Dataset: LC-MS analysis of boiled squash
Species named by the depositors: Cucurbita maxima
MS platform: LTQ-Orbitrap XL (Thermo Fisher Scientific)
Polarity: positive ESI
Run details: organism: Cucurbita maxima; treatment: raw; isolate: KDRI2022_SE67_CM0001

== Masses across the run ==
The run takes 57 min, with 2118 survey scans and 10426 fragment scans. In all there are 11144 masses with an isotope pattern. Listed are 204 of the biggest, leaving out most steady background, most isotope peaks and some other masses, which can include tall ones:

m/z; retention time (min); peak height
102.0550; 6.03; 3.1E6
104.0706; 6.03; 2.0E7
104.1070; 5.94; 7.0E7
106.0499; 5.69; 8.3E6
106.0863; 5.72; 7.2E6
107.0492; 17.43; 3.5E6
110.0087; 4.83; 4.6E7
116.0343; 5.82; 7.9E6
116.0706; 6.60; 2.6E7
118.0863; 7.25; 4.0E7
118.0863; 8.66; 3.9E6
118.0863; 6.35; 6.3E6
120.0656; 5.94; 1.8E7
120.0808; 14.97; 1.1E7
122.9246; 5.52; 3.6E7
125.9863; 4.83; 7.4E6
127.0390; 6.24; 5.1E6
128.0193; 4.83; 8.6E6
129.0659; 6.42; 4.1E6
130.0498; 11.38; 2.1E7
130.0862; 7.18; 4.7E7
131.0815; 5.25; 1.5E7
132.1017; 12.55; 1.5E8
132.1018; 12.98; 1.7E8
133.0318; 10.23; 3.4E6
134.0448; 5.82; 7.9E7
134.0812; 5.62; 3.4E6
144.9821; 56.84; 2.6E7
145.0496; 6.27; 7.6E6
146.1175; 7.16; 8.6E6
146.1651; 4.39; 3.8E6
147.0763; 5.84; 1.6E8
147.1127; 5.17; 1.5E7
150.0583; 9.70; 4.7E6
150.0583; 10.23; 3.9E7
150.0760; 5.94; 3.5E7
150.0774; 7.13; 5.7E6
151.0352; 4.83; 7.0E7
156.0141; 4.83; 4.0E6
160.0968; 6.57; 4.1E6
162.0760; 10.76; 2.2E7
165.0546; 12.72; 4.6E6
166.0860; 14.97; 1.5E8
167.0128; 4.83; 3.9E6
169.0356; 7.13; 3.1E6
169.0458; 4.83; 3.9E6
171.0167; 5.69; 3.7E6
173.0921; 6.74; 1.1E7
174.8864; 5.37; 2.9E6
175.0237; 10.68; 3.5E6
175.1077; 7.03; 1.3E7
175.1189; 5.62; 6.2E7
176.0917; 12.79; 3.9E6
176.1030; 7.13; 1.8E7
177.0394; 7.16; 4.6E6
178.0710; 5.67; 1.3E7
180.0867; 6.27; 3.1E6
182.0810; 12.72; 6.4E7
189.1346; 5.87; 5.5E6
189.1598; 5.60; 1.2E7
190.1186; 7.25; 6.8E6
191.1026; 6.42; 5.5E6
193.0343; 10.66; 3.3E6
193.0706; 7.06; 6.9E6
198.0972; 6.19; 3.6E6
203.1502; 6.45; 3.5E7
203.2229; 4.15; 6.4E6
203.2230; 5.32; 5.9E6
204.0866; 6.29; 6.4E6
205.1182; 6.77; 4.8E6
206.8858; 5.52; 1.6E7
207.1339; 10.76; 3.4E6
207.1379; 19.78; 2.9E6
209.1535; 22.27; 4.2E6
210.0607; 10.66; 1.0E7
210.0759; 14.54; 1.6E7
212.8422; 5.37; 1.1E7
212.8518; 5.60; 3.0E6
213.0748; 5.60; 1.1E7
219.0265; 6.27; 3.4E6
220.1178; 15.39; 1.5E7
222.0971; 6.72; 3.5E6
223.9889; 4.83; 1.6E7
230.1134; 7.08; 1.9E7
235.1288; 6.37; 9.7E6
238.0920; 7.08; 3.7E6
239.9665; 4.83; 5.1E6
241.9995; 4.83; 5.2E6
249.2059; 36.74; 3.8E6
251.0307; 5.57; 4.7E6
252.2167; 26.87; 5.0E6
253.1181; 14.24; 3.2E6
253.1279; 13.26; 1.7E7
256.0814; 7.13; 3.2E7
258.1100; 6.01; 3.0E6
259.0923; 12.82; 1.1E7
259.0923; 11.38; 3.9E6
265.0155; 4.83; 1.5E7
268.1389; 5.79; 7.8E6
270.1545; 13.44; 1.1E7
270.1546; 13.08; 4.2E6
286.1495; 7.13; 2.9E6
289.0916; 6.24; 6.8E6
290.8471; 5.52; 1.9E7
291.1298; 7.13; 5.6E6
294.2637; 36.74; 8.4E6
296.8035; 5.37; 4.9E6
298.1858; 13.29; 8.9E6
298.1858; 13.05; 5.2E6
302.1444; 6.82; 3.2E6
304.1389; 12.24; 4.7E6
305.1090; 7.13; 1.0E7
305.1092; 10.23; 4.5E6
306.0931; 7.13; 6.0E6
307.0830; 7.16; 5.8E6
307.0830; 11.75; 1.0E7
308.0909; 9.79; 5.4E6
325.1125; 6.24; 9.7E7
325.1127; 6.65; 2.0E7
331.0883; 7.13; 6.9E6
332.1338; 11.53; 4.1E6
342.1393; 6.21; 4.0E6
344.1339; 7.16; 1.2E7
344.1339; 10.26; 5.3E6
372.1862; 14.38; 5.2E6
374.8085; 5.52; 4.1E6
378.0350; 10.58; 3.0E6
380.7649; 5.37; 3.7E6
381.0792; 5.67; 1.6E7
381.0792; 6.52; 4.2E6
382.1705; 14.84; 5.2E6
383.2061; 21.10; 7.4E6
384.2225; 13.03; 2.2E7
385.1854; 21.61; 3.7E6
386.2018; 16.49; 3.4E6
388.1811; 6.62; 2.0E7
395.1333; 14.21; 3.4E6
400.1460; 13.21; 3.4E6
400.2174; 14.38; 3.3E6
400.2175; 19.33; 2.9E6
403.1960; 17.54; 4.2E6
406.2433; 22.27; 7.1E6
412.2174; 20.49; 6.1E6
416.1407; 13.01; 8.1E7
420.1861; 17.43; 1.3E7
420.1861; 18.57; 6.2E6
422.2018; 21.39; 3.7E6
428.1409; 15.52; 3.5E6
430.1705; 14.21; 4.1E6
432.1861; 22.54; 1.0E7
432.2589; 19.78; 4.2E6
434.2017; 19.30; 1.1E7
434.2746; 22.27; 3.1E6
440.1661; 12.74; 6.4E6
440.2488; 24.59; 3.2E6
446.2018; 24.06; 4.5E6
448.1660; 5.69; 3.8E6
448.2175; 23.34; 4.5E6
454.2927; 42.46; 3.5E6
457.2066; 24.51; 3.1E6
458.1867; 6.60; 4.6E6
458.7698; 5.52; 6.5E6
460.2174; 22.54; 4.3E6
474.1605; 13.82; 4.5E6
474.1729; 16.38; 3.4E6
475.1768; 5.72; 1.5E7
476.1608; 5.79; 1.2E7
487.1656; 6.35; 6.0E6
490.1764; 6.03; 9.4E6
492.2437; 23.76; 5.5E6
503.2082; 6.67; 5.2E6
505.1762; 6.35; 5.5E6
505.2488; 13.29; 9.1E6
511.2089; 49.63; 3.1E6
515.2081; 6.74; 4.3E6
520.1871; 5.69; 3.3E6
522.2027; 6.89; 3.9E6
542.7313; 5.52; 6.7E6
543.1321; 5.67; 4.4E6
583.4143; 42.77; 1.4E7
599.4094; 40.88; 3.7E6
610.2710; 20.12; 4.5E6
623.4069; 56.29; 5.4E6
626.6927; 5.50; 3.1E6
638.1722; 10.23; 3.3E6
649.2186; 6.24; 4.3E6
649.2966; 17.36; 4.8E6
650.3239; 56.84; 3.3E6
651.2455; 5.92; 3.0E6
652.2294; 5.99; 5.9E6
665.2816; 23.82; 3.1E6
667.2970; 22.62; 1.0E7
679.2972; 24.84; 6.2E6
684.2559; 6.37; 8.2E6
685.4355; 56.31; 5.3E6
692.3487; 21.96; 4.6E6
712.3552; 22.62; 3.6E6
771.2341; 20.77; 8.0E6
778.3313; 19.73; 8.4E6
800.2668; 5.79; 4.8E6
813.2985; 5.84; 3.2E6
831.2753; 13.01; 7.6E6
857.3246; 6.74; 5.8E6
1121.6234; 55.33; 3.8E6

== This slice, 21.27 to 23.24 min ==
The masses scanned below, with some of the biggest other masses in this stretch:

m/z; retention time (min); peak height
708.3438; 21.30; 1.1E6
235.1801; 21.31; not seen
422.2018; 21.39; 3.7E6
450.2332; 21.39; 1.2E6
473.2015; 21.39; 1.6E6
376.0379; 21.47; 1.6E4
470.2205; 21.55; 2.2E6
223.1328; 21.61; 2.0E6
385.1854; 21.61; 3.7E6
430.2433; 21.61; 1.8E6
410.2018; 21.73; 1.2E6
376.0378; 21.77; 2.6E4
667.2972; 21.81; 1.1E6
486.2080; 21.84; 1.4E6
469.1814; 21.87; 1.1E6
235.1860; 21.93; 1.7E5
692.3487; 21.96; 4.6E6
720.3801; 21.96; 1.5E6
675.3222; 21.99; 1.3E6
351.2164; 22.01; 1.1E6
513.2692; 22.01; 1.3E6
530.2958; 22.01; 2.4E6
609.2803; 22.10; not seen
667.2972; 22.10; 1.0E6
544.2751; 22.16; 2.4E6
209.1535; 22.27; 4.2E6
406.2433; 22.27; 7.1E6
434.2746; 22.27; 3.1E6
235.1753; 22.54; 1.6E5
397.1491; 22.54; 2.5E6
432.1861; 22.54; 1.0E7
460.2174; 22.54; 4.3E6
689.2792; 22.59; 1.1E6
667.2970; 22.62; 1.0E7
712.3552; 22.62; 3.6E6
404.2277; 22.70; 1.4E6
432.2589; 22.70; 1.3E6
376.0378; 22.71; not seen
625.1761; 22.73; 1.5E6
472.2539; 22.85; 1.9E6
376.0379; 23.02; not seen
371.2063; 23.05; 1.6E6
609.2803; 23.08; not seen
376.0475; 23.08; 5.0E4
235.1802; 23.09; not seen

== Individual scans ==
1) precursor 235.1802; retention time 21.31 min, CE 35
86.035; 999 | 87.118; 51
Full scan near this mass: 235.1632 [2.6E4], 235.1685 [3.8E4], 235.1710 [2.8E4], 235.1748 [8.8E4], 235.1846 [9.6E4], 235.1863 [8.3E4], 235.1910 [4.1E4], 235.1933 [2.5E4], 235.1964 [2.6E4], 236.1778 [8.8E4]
Ion formula probably C14H23N2O+. Some main peaks are unassigned, so the spectrum may be mixed.

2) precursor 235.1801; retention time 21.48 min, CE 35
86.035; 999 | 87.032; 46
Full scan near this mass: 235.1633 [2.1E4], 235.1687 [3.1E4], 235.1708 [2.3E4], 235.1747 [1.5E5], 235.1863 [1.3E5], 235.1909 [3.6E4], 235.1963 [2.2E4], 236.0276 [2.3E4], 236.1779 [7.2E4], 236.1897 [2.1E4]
Ion formula probably C14H23N2O+. Some main peaks are unassigned, so the spectrum may be mixed.

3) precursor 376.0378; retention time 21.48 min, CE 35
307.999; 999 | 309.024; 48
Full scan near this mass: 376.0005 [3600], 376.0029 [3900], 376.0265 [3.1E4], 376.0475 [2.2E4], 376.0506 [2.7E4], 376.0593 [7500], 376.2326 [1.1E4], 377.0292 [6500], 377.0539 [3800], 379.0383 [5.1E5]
[M+H]+ of C15H16Cl3N3O2, probably Prochloraz, CCCN(CCOc1c(Cl)cc(Cl)cc1Cl)C(=O)n1ccnc1. This scan alone may not settle the call.
Peak formulas, by exact mass: m/z 307.999 C12H13Cl3NO2+ (*C(=O)N(CCC)CCOc1c(Cl)cc(Cl)cc1Cl)
Possible structures for C15H16Cl3N3O2 [M+H]+ (probability): Prochloraz, CCCN(CCOc1c(Cl)cc(Cl)cc1Cl)C(=O)n1ccnc1, p=0.80; none of these, p=0.20

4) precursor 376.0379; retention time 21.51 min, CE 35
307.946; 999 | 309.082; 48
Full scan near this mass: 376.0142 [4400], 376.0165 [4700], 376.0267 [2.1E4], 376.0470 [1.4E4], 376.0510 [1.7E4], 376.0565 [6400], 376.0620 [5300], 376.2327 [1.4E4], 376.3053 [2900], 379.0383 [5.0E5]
Ion formula probably C15H17Cl3N3O2+. This scan alone may not settle the call. Some main peaks are unassigned, so the spectrum may be mixed.

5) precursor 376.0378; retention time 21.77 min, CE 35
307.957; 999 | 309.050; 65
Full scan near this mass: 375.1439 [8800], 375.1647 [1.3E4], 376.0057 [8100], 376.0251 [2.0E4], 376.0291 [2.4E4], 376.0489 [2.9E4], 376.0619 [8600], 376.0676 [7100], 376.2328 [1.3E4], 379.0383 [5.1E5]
Ion formula probably C15H17Cl3N3O2+. This scan alone may not settle the call. Some main peaks are unassigned, so the spectrum may be mixed.

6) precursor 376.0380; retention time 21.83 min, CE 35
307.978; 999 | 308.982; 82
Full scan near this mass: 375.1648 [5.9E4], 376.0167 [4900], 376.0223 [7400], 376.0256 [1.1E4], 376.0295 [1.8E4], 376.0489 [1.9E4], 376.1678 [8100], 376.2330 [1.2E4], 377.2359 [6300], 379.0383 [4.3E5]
Ion formula probably C15H17Cl3N3O2+. This scan alone may not settle the call.

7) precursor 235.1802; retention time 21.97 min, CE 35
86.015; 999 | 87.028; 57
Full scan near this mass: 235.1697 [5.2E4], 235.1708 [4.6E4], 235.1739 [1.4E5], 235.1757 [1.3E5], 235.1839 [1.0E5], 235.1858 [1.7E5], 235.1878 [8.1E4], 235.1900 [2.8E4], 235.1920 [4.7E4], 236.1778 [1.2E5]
Ion formula probably C14H23N2O+.

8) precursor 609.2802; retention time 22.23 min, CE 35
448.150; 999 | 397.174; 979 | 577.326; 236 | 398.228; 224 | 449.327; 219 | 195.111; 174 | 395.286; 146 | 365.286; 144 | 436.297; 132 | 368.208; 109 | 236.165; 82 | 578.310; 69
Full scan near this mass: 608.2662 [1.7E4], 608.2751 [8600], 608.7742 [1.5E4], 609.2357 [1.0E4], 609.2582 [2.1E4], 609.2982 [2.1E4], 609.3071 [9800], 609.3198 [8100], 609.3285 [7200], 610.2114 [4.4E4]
Tentatively Methoserpidine, COC(=O)C1C2CC3c4[nH]c5ccc(OC)cc5c4CCN3CC2CC(OC(=O)c2cc(OC)c(OC)c(OC)c2)C1OC or a related isomer (C33H40N2O9, [M+H]+). This scan alone may not settle the call.
Peak formulas, by exact mass: m/z 397.174 C22H25N2O5+; m/z 368.208 C19H30NO6+; m/z 365.286 C26H37O+; m/z 236.165 C14H22NO2+; m/z 195.111 C10H15N2O2+

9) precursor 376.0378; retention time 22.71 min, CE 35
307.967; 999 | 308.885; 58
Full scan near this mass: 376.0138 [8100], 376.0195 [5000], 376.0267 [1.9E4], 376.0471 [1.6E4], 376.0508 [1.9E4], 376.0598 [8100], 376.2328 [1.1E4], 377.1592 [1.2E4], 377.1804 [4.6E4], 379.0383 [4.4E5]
[M+H]+ of C15H16Cl3N3O2, probably Prochloraz, CCCN(CCOc1c(Cl)cc(Cl)cc1Cl)C(=O)n1ccnc1. This scan alone may not settle the call.
Possible structures for C15H16Cl3N3O2 [M+H]+ (probability): Prochloraz, CCCN(CCOc1c(Cl)cc(Cl)cc1Cl)C(=O)n1ccnc1, p=0.81; none of these, p=0.19

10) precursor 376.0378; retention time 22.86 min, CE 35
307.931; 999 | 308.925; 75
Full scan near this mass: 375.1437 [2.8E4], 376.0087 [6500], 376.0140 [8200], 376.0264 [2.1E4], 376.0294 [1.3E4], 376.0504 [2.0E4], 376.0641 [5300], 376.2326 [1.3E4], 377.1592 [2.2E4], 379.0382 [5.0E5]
The ion is C15H17Cl3N3O2+. This scan alone may not settle the call. Some main peaks are unassigned, so the spectrum may be mixed.

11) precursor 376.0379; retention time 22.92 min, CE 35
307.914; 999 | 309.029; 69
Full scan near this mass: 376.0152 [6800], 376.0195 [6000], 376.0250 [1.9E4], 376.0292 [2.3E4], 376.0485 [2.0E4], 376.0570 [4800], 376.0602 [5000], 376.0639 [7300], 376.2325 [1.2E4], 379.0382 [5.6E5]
The ion is C15H17Cl3N3O2+. This scan alone may not settle the call. Some main peaks are unassigned, so the spectrum may be mixed.

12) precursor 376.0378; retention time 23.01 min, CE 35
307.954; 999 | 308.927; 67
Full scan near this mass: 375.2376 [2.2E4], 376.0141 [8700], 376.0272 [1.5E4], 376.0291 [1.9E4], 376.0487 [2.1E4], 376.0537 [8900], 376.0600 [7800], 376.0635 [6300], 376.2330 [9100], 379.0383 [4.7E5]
Ion formula probably C15H17Cl3N3O2+. This scan alone may not settle the call. Some main peaks are unassigned, so the spectrum may be mixed.

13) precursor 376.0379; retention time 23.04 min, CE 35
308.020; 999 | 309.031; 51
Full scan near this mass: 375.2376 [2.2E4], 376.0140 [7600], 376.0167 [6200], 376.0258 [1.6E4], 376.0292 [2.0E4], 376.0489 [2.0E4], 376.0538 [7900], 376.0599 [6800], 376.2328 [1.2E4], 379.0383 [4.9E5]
Ion formula probably C15H17Cl3N3O2+. This scan alone may not settle the call. Some main peaks are unassigned, so the spectrum may be mixed.

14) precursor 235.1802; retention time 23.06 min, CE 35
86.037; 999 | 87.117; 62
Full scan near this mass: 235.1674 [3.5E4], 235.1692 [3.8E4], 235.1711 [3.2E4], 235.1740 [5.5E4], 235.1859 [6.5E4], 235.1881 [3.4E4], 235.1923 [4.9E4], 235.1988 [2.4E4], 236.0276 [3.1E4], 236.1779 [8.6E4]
Ion formula probably C14H23N2O+. Some main peaks are unassigned, so the spectrum may be mixed.

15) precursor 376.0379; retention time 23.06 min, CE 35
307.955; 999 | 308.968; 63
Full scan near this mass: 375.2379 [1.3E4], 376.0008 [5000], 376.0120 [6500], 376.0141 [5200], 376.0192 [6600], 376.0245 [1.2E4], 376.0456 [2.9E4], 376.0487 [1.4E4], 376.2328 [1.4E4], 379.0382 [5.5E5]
Ion formula probably C15H17Cl3N3O2+. This scan alone may not settle the call. Some main peaks are unassigned, so the spectrum may be mixed.

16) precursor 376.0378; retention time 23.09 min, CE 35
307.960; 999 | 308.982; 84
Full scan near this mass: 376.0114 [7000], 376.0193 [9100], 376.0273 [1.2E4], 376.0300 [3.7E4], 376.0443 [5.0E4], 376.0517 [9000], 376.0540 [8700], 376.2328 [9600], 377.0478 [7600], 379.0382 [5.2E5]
Ion formula probably C15H17Cl3N3O2+. This scan alone may not settle the call. Some main peaks are unassigned, so the spectrum may be mixed.

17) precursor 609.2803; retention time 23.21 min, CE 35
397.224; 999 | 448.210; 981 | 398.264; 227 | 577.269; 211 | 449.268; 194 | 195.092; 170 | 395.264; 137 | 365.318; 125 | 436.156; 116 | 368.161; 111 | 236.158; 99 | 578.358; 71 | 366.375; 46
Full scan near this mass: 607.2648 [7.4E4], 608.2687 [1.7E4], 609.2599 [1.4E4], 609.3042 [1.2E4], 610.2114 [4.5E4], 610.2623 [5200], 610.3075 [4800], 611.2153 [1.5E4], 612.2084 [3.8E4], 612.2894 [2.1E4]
[M+H]+ of C33H40N2O9; best candidate, uncertain: Reserpine, COC(=O)C1C2CC3c4[nH]c5cc(OC)ccc5c4CCN3CC2CC(OC(=O)c2cc(OC)c(OC)c(OC)c2)C1OC. This scan alone may not settle the call.
Peak formulas, by exact mass: m/z 448.210 C27H30NO5+; m/z 195.092 C13H11N2+
Possible structures for C33H40N2O9 [M+H]+ (probability): Reserpine, COC(=O)C1C2CC3c4[nH]c5cc(OC)ccc5c4CCN3CC2CC(OC(=O)c2cc(OC)c(OC)c(OC)c2)C1OC, p=0.57; Methoserpidine, COC(=O)C1C2CC3c4[nH]c5ccc(OC)cc5c4CCN3CC2CC(OC(=O)c2cc(OC)c(OC)c(OC)c2)C1OC, p=0.04; none of these, p=0.39

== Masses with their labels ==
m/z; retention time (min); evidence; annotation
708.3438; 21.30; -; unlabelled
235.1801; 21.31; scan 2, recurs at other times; tentatively C14H23N2O+ (the spectrum may be mixed) (not in the survey scan, so doubtful) (perhaps background, or a peak's tail)
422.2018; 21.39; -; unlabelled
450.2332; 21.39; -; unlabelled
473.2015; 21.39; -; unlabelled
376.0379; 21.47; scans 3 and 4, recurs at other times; likely Prochloraz, C15H16Cl3N3O2 [M+H]+ (perhaps background, or a peak's tail)
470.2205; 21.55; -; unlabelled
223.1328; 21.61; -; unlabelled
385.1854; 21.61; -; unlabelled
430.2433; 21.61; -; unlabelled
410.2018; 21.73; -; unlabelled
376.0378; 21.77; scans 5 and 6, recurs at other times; tentatively C15H17Cl3N3O2+ (the spectrum may be mixed) (perhaps background, or a peak's tail)
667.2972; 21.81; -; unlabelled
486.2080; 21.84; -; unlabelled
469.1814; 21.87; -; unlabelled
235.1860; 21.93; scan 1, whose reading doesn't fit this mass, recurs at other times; unlabelled (perhaps background, or a peak's tail)
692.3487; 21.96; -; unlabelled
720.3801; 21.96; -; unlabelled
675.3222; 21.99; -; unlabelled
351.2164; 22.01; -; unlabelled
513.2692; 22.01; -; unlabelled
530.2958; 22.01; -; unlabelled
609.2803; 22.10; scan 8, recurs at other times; tentatively Methoserpidine or an isomer, C33H40N2O9 [M+H]+ (not in the survey scan, so doubtful) (perhaps background, or a peak's tail)
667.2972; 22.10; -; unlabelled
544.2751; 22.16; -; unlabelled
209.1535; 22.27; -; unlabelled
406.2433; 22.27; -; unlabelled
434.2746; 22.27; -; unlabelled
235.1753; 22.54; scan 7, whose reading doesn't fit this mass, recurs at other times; unlabelled (perhaps background, or a peak's tail)
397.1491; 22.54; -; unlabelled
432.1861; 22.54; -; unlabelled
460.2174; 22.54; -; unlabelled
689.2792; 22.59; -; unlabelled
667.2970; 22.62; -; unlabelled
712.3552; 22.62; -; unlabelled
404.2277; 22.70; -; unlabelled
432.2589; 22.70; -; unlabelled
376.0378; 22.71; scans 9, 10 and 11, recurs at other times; likely Prochloraz, C15H16Cl3N3O2 [M+H]+ (not in the survey scan, so doubtful) (perhaps background, or a peak's tail)
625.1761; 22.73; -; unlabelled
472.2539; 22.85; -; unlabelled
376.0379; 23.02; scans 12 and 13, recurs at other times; tentatively C15H17Cl3N3O2+ (the spectrum may be mixed) (not in the survey scan, so doubtful) (perhaps background, or a peak's tail)
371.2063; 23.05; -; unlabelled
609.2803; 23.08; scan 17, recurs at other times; tentatively Reserpine, C33H40N2O9 [M+H]+, often an added standard (not in the survey scan, so doubtful) (perhaps background, or a peak's tail)
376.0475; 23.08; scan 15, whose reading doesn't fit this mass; unlabelled
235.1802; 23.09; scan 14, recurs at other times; tentatively C14H23N2O+ (the spectrum may be mixed) (not in the survey scan, so doubtful) (perhaps background, or a peak's tail)